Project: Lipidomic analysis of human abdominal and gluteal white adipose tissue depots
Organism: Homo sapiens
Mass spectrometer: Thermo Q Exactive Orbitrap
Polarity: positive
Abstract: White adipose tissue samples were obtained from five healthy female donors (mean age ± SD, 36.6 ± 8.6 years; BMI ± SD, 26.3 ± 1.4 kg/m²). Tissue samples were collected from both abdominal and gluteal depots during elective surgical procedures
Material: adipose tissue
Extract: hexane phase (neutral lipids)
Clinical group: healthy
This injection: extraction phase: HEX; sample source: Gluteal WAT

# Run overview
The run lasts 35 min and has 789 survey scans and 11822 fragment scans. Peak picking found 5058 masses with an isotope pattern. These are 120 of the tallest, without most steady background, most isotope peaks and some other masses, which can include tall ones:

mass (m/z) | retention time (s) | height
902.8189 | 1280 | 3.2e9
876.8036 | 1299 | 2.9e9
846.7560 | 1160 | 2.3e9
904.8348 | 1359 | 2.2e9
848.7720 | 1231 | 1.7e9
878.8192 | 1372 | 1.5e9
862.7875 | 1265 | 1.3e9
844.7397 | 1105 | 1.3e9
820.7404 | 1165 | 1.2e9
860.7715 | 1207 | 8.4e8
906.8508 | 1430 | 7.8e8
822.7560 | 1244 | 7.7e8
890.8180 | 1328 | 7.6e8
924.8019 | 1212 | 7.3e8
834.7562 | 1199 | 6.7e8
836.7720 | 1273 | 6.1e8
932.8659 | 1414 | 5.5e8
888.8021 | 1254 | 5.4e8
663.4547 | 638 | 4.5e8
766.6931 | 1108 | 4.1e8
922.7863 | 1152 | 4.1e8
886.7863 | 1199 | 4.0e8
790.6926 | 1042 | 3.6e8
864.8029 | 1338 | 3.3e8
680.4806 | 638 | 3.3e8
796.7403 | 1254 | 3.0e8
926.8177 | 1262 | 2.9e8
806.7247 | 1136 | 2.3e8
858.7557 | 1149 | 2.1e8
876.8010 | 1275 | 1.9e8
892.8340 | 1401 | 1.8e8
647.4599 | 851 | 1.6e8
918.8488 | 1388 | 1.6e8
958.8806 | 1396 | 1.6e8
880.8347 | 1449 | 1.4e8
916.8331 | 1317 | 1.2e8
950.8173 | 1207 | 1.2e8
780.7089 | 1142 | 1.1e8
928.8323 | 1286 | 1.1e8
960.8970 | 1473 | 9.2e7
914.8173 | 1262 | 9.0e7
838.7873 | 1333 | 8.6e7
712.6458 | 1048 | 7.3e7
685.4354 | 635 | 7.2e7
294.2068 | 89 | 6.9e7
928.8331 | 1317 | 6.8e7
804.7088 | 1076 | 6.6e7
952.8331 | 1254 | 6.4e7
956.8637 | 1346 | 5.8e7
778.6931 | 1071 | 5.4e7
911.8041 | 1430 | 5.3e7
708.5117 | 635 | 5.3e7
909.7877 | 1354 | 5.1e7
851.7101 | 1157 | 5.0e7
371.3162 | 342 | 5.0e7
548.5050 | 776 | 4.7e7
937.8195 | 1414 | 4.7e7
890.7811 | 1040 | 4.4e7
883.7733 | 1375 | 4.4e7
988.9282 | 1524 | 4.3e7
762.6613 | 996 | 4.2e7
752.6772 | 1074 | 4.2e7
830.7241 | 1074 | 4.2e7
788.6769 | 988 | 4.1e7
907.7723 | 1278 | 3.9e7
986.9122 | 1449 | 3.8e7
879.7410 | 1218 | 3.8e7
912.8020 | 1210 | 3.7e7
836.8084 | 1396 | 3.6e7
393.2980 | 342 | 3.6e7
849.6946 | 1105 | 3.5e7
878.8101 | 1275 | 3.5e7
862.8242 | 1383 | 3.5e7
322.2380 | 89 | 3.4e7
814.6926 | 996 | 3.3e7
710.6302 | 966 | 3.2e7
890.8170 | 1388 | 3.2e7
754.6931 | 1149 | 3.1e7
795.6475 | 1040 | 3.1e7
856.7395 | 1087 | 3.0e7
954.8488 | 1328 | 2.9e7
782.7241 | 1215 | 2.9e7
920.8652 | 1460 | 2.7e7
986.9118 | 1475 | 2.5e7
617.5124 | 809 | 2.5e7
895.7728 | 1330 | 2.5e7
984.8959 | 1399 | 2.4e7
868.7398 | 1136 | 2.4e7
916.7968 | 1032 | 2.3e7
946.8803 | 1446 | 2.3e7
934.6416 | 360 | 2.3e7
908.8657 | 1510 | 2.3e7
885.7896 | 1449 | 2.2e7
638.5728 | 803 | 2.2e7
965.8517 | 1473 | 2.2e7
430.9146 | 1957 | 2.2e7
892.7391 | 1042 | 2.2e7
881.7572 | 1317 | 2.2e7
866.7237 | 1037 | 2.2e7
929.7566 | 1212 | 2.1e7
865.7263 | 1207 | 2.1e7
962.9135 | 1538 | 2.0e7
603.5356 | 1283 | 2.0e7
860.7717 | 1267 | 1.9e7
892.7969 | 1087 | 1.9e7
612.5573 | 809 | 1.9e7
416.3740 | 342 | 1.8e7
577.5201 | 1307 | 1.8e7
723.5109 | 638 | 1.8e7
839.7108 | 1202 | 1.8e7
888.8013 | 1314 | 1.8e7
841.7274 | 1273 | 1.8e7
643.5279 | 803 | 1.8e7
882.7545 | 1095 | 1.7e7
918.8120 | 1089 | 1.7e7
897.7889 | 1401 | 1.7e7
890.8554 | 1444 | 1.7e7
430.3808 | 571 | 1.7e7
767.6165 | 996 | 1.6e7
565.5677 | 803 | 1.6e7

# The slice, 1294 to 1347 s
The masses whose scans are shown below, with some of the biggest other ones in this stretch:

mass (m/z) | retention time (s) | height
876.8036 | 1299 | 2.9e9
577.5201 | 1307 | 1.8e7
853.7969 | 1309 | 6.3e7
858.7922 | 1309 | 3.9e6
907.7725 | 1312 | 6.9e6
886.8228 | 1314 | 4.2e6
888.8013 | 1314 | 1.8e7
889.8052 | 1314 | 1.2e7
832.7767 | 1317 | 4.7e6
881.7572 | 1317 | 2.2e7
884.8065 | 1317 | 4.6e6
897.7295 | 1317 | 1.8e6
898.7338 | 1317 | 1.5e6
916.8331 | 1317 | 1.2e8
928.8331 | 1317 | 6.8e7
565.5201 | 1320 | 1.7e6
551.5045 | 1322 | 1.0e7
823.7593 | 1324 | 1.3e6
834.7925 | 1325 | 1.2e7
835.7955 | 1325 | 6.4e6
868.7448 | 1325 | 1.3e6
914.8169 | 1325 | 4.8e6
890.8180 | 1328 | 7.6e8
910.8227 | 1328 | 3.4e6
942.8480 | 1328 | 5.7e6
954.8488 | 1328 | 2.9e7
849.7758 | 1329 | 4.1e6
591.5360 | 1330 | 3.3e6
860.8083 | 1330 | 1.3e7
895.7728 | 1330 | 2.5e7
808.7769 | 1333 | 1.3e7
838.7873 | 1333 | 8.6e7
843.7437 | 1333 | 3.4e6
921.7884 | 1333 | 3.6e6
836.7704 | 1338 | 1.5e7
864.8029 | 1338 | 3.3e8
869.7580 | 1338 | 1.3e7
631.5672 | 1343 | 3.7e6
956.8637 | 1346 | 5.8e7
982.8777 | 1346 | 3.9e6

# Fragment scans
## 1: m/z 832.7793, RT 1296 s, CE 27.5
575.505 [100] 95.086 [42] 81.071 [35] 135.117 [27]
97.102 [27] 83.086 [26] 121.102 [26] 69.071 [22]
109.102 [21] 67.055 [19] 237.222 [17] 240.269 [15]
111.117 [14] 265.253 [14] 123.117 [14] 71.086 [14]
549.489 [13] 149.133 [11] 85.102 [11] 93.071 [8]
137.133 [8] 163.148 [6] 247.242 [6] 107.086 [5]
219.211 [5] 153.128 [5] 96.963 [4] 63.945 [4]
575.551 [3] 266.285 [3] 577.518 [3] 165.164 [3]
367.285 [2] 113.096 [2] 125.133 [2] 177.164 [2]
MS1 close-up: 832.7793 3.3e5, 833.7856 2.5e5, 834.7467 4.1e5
Best ion formula, uncertain: C53H102NO5+.
Fragment ions:
- 575.505 C37H67O4+
- 549.489 C35H65O4+
- 265.253 C18H33O+
- 247.242 C18H31+
- 240.269 C16H34N+
- 237.222 C16H29O+
- 219.211 C16H27+
- 163.148 C12H19+
- 153.128 C10H17O+
- 111.117 C8H15+
- 109.102 C8H13+
- 107.086 C8H11+
- 97.102 C7H13+
- 95.086 C7H11+
- 93.071 C7H9+
- 85.102 C6H13+
- 83.086 C6H11+
- 81.071 C6H9+
- 71.086 C5H11+
- 69.071 C5H9+
- 67.055 C5H7+

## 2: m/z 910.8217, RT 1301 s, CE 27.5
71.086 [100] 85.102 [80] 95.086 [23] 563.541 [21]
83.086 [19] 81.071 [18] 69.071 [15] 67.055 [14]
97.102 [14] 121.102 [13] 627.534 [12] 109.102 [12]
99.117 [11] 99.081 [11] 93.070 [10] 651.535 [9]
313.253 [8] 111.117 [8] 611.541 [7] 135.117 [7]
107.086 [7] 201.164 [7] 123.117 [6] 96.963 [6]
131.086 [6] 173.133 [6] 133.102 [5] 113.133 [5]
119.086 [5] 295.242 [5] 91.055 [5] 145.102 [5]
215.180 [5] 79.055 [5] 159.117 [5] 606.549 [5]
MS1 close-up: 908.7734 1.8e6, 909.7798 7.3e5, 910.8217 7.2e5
Best ion formula, uncertain: C59H108NO5+.
Fragment ions:
- 611.541 C41H71O3+
- 606.549 C38H72NO4+
- 563.541 C37H71O3+
- 215.180 C16H23+
- 201.164 C15H21+
- 173.133 C13H17+
- 159.117 C12H15+
- 145.102 C11H13+
- 133.102 C10H13+
- 131.086 C10H11+
- 119.086 C9H11+
- 113.133 C8H17+
- 111.117 C8H15+
- 109.102 C8H13+
- 107.086 C8H11+
- 99.117 C7H15+
- 99.081 C6H11O+
- 97.102 C7H13+
- 95.086 C7H11+
- 93.070 C7H9+
- 91.055 C7H7+
- 85.102 C6H13+
- 83.086 C6H11+
- 81.071 C6H9+
- 79.055 C6H7+
- 71.086 C5H11+
- 69.071 C5H9+
- 67.055 C5H7+

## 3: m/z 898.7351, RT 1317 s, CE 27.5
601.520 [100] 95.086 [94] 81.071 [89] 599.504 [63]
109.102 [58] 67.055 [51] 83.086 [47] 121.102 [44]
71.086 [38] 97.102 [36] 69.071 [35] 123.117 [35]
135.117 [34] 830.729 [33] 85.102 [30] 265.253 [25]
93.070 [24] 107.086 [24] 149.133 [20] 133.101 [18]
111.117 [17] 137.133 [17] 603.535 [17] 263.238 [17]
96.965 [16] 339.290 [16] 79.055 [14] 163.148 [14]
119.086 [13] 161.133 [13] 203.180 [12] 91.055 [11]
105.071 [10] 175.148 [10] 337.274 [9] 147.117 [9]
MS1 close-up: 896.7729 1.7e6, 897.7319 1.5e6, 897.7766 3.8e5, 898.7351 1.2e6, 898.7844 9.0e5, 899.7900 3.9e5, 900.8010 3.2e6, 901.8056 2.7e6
Low-mass fragments fit 163.148 C12H19+, 147.117 C11H15+, 133.101 C10H13+, 119.086 C9H11+, 111.117 C8H15+, 109.102 C8H13+, 107.086 C8H11+, 105.071 C8H9+, 97.102 C7H13+, 95.086 C7H11+, 93.070 C7H9+, 91.055 C7H7+, 85.102 C6H13+, 83.086 C6H11+, 81.071 C6H9+, 79.055 C6H7+, 71.086 C5H11+, 69.071 C5H9+, 67.055 C5H7+. No confident formula. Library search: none.

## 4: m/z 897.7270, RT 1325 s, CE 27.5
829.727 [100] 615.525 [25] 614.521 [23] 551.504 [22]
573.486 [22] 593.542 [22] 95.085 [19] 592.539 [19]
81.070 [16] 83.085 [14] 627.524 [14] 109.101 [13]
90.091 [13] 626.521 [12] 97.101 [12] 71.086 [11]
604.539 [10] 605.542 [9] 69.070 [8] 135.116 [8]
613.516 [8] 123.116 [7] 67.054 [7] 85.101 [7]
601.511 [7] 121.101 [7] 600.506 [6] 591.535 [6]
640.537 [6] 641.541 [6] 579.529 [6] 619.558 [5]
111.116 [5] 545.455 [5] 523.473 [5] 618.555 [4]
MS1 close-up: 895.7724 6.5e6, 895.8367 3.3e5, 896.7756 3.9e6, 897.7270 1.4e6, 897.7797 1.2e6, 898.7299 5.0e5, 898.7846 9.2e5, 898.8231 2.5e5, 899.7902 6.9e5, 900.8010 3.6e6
Low-mass fragments fit 85.101 C6H13+, 83.085 C6H11+, 81.070 C6H9+, 71.086 C5H11+, 69.070 C5H9+, 67.054 C5H7+. No confident formula. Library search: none.

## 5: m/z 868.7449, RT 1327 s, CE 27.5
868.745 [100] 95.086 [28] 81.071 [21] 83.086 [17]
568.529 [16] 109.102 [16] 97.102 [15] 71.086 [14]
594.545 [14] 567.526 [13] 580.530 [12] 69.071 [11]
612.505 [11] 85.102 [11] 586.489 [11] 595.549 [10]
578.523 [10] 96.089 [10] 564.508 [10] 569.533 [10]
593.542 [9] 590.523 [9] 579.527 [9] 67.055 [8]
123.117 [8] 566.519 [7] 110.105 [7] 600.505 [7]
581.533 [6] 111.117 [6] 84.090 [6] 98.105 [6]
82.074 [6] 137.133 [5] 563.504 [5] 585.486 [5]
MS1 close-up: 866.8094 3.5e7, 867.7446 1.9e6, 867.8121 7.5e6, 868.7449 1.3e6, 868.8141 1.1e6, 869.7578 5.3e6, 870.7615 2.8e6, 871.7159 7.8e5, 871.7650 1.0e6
Low-mass fragments fit 111.117 C8H15+, 109.102 C8H13+, 97.102 C7H13+, 95.086 C7H11+, 85.102 C6H13+, 83.086 C6H11+, 81.071 C6H9+, 71.086 C5H11+, 69.071 C5H9+, 67.055 C5H7+. No confident formula. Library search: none.

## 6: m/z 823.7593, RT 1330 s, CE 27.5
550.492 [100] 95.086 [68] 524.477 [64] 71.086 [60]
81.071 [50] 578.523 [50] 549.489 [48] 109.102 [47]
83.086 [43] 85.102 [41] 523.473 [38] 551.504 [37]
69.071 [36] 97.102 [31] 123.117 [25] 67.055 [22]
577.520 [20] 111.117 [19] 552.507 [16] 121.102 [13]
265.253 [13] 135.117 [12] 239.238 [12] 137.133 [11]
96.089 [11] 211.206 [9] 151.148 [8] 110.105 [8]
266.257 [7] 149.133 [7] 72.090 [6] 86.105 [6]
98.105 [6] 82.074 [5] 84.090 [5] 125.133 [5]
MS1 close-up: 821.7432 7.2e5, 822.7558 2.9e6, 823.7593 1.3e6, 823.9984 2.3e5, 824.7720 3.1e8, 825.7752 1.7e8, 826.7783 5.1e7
Ion formula C51H100NO6+; adduct and structure open. Class: Glycerolipids. The selected precursor is its M+1 isotope peak.

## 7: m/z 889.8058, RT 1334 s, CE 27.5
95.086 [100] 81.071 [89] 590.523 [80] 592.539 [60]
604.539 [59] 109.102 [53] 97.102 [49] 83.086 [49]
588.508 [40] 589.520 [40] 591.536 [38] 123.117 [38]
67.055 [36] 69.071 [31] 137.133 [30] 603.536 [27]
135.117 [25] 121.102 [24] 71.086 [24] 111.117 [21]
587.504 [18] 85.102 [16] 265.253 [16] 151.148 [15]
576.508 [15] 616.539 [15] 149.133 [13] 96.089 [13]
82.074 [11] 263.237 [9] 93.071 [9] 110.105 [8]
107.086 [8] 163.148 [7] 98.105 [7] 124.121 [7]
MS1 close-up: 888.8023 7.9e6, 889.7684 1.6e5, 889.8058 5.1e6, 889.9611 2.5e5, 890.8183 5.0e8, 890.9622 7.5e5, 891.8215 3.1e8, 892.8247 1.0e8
Best ion formula, uncertain: C56H106NO6+.

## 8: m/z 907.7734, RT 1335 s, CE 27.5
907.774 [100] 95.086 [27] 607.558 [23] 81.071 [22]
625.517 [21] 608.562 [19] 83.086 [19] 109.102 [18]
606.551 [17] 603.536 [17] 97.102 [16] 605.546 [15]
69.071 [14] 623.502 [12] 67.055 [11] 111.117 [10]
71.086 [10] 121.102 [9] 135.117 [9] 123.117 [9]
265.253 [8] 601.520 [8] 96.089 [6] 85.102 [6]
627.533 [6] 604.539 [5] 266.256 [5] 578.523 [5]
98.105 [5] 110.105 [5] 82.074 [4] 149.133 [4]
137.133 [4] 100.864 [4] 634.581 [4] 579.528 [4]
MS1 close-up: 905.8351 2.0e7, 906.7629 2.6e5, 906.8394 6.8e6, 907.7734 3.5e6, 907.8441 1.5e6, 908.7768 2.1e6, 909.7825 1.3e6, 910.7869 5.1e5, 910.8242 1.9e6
Ion C57H104NaO6+, likely [M+Na]+ of C57H104O6; structure open. Class: Glycerolipids.
Fragment ions:
- 907.774 C57H104NaO6+ (precursor)
- 627.533 C39H72NaO4+
- 623.502 C39H68NaO4+
- 601.520 C37H70NaO4+
- 111.117 C8H15+
- 109.102 C8H13+
- 97.102 C7H13+
- 95.086 C7H11+
- 85.102 C6H13+
- 83.086 C6H11+
- 81.071 C6H9+
- 71.086 C5H11+
- 69.071 C5H9+
- 67.055 C5H7+

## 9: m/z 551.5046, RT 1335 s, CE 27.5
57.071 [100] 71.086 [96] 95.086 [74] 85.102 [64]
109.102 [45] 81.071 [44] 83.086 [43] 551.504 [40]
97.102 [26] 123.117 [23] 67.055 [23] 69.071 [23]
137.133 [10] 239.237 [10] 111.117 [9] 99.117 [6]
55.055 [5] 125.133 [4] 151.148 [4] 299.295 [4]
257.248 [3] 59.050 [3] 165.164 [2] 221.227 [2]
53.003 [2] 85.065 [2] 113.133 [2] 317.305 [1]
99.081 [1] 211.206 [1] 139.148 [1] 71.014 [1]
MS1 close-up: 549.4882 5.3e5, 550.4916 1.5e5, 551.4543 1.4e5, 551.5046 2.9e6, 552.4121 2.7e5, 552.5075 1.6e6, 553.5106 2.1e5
Best ion formula, uncertain: C35H67O4+.
Fragment ions:
- 551.504 C35H67O4+ (precursor)
- 239.237 C16H31O+
- 125.133 C9H17+
- 111.117 C8H15+
- 109.102 C8H13+
- 99.117 C7H15+
- 97.102 C7H13+
- 95.086 C7H11+
- 85.102 C6H13+
- 83.086 C6H11+
- 81.071 C6H9+
- 71.086 C5H11+
- 69.071 C5H9+
- 67.055 C5H7+
- 57.071 C4H9+
- 55.055 C4H7+

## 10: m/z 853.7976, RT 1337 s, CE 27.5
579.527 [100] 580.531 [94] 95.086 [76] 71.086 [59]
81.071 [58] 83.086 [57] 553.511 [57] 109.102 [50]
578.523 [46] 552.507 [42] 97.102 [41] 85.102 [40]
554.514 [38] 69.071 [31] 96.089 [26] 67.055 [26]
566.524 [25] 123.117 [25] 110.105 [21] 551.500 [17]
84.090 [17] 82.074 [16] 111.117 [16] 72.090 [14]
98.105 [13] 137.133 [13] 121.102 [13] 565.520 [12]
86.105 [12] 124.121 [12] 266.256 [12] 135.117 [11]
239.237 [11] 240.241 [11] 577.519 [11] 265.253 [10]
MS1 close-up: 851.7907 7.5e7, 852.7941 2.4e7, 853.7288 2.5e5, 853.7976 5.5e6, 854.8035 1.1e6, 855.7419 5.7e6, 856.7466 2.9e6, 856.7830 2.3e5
Ion formula C52H105N2O6+; adduct and structure open. Another ion of the same compound would help confirm this.
Fragment ions:
- 580.531 C36H70NO4+
- 577.519 C32H69N2O6+
- 565.520 C36H69O4+
- 239.237 C16H31O+
- 111.117 C8H15+
- 109.102 C8H13+
- 97.102 C7H13+
- 95.086 C7H11+
- 85.102 C6H13+
- 83.086 C6H11+
- 81.071 C6H9+
- 71.086 C5H11+
- 69.071 C5H9+
- 67.055 C5H7+

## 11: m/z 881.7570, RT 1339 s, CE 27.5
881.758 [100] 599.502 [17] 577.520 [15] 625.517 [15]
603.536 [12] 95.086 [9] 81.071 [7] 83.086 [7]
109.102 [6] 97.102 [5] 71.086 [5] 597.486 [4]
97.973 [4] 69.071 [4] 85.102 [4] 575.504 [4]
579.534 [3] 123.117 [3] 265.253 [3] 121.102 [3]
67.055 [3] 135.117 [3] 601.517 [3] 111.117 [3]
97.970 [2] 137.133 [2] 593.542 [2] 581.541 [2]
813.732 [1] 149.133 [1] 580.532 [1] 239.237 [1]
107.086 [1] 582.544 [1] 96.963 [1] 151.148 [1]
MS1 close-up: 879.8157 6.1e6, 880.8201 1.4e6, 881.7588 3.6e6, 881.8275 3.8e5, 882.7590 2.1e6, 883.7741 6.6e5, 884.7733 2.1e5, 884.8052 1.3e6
Ion formula C55H102NaO6+; adduct and structure open. Class: Glycerolipids. This scan alone may not settle the call.
Fragment ions:
- 881.758 C55H102NaO6+ (precursor)
- 601.517 C37H70NaO4+
- 579.534 C35H72NaO4+
- 577.520 C35H70NaO4+
- 151.148 C11H19+
- 111.117 C8H15+
- 109.102 C8H13+
- 107.086 C8H11+
- 97.102 C7H13+
- 95.086 C7H11+
- 85.102 C6H13+
- 83.086 C6H11+
- 81.071 C6H9+
- 71.086 C5H11+
- 69.071 C5H9+
- 67.055 C5H7+

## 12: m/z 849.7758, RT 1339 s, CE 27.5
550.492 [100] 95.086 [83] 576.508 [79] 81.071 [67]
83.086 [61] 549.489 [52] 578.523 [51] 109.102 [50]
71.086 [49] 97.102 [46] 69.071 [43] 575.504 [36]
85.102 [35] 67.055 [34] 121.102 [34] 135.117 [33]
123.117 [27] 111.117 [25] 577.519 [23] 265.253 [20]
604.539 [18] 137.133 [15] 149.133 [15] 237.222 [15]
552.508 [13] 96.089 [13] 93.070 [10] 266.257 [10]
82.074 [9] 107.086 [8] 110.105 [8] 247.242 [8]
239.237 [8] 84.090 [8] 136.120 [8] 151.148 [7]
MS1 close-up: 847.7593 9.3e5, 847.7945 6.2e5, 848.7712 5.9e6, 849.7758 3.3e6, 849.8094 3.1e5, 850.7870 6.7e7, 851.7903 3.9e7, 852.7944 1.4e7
Ion formula C53H102NO6+; adduct and structure open. Class: Glycerolipids. The selected precursor is its M+1 isotope peak.

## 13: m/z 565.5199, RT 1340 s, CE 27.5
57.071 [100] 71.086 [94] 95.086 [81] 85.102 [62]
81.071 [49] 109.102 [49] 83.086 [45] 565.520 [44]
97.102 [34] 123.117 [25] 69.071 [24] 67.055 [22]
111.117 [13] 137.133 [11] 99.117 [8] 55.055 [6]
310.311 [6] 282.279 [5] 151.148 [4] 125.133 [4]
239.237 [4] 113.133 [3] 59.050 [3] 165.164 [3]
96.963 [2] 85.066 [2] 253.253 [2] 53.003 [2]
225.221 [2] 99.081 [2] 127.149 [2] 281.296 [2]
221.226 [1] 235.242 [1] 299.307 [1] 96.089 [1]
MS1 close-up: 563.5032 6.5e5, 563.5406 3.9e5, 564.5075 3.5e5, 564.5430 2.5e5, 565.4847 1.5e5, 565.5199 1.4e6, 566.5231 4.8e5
Best ion formula, uncertain: C36H69O4+.
Fragment ions:
- 565.520 C36H69O4+ (precursor)
- 151.148 C11H19+
- 125.133 C9H17+
- 111.117 C8H15+
- 109.102 C8H13+
- 99.117 C7H15+
- 97.102 C7H13+
- 95.086 C7H11+
- 85.102 C6H13+
- 83.086 C6H11+
- 81.071 C6H9+
- 71.086 C5H11+
- 69.071 C5H9+
- 67.055 C5H7+
- 57.071 C4H9+
- 55.055 C4H7+

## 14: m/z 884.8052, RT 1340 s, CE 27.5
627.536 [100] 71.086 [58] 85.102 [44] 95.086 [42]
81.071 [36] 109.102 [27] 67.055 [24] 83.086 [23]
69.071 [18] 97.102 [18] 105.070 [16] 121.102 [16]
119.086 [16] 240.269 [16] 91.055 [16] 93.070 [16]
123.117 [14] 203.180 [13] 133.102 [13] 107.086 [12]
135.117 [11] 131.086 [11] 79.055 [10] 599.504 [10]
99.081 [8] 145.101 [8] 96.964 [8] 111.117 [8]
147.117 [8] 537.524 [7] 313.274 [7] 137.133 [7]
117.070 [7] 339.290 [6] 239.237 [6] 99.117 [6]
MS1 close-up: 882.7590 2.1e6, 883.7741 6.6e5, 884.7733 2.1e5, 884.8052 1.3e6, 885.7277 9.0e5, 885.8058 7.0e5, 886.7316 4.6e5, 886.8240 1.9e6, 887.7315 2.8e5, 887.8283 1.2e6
Best ion formula, uncertain: C57H106NO5+. Another ion of the same compound would help confirm this.
Fragment ions:
- 627.536 C41H71O4+
- 339.290 C21H39O3+
- 240.269 C16H34N+
- 239.237 C16H31O+
- 203.180 C15H23+
- 147.117 C11H15+
- 145.101 C11H13+
- 133.102 C10H13+
- 131.086 C10H11+
- 119.086 C9H11+
- 117.070 C9H9+
- 111.117 C8H15+
- 109.102 C8H13+
- 107.086 C8H11+
- 105.070 C8H9+
- 99.117 C7H15+
- 99.081 C6H11O+
- 97.102 C7H13+
- 95.086 C7H11+
- 93.070 C7H9+
- 91.055 C7H7+
- 85.102 C6H13+
- 83.086 C6H11+
- 81.071 C6H9+
- 79.055 C6H7+
- 71.086 C5H11+
- 69.071 C5H9+
- 67.055 C5H7+

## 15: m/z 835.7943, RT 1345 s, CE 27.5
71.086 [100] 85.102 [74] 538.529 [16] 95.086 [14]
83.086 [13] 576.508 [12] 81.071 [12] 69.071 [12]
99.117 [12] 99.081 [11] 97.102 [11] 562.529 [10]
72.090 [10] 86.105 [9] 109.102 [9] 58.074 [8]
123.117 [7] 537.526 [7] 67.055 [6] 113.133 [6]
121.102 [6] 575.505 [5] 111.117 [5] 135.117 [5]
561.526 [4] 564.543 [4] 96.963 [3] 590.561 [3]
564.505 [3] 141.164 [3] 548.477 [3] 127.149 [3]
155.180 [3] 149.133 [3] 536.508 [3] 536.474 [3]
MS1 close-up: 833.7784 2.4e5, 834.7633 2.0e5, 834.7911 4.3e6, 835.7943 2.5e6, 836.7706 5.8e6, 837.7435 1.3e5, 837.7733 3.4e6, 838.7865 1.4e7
Best ion formula, uncertain: C53H104NO5+.

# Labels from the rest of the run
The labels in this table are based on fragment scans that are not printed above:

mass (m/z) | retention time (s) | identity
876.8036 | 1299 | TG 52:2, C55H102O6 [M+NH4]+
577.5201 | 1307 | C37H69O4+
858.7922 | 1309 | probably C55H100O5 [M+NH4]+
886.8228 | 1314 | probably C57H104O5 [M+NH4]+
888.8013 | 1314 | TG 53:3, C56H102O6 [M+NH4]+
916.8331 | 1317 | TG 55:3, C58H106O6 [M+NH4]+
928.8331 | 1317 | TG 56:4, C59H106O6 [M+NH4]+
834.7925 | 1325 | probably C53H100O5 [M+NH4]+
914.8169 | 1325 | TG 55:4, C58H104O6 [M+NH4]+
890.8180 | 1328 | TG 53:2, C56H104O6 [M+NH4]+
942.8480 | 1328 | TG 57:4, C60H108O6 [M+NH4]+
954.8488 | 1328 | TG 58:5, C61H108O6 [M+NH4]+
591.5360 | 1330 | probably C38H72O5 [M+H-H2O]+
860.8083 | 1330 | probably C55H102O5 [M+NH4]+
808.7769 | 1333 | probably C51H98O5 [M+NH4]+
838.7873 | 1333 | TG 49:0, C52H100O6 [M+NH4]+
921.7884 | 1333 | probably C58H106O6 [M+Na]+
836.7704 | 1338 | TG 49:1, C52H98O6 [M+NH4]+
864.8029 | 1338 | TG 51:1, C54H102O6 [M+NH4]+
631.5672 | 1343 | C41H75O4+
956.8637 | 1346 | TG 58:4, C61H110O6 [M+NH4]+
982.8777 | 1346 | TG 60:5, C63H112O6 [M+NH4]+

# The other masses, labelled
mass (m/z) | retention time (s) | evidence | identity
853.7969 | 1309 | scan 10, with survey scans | probably an isotope peak of 850.7878, and not the ion that its scan alone suggests
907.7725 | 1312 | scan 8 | probably C57H104O6 [M+Na]+
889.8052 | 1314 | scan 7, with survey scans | probably an isotope peak of 888.8013
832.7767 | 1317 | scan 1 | tentatively C53H102NO5+
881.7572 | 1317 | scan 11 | probably C55H102NaO6+
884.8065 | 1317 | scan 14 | tentatively C57H106NO5+
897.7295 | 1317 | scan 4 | unlabelled
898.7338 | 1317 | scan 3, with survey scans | probably an isotope peak of 897.7295
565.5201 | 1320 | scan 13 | tentatively C36H69O4+
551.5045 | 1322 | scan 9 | tentatively C35H67O4+
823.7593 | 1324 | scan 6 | perhaps an isotope peak of C51H100NO6+
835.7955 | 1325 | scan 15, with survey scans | probably an isotope peak of 834.7925
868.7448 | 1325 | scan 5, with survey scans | probably an isotope peak of 867.7458
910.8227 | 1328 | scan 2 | tentatively C59H108NO5+
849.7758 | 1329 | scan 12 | perhaps an isotope peak of C53H102NO6+
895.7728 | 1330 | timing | probably [M+Na]+ of the molecule that gives 890.8180 (TG 53:2)
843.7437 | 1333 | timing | probably [M+Na]+ of the molecule that gives 838.7873 (TG 49:0)
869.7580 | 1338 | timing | probably [M+Na]+ of the molecule that gives 864.8029 (TG 51:1)

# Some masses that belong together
- At 1328 s, 2 masses probably come from one molecule, TG 53:2 (C56H104O6): 890.8180 [M+NH4]+ and 895.7728 [M+Na]+.
- At 1333 s, 2 masses probably come from one molecule, TG 49:0 (C52H100O6): 838.7873 [M+NH4]+ and 843.7437 [M+Na]+.
- At 1338 s, 2 masses probably come from one molecule, TG 51:1 (C54H102O6): 864.8029 [M+NH4]+ and 869.7580 [M+Na]+.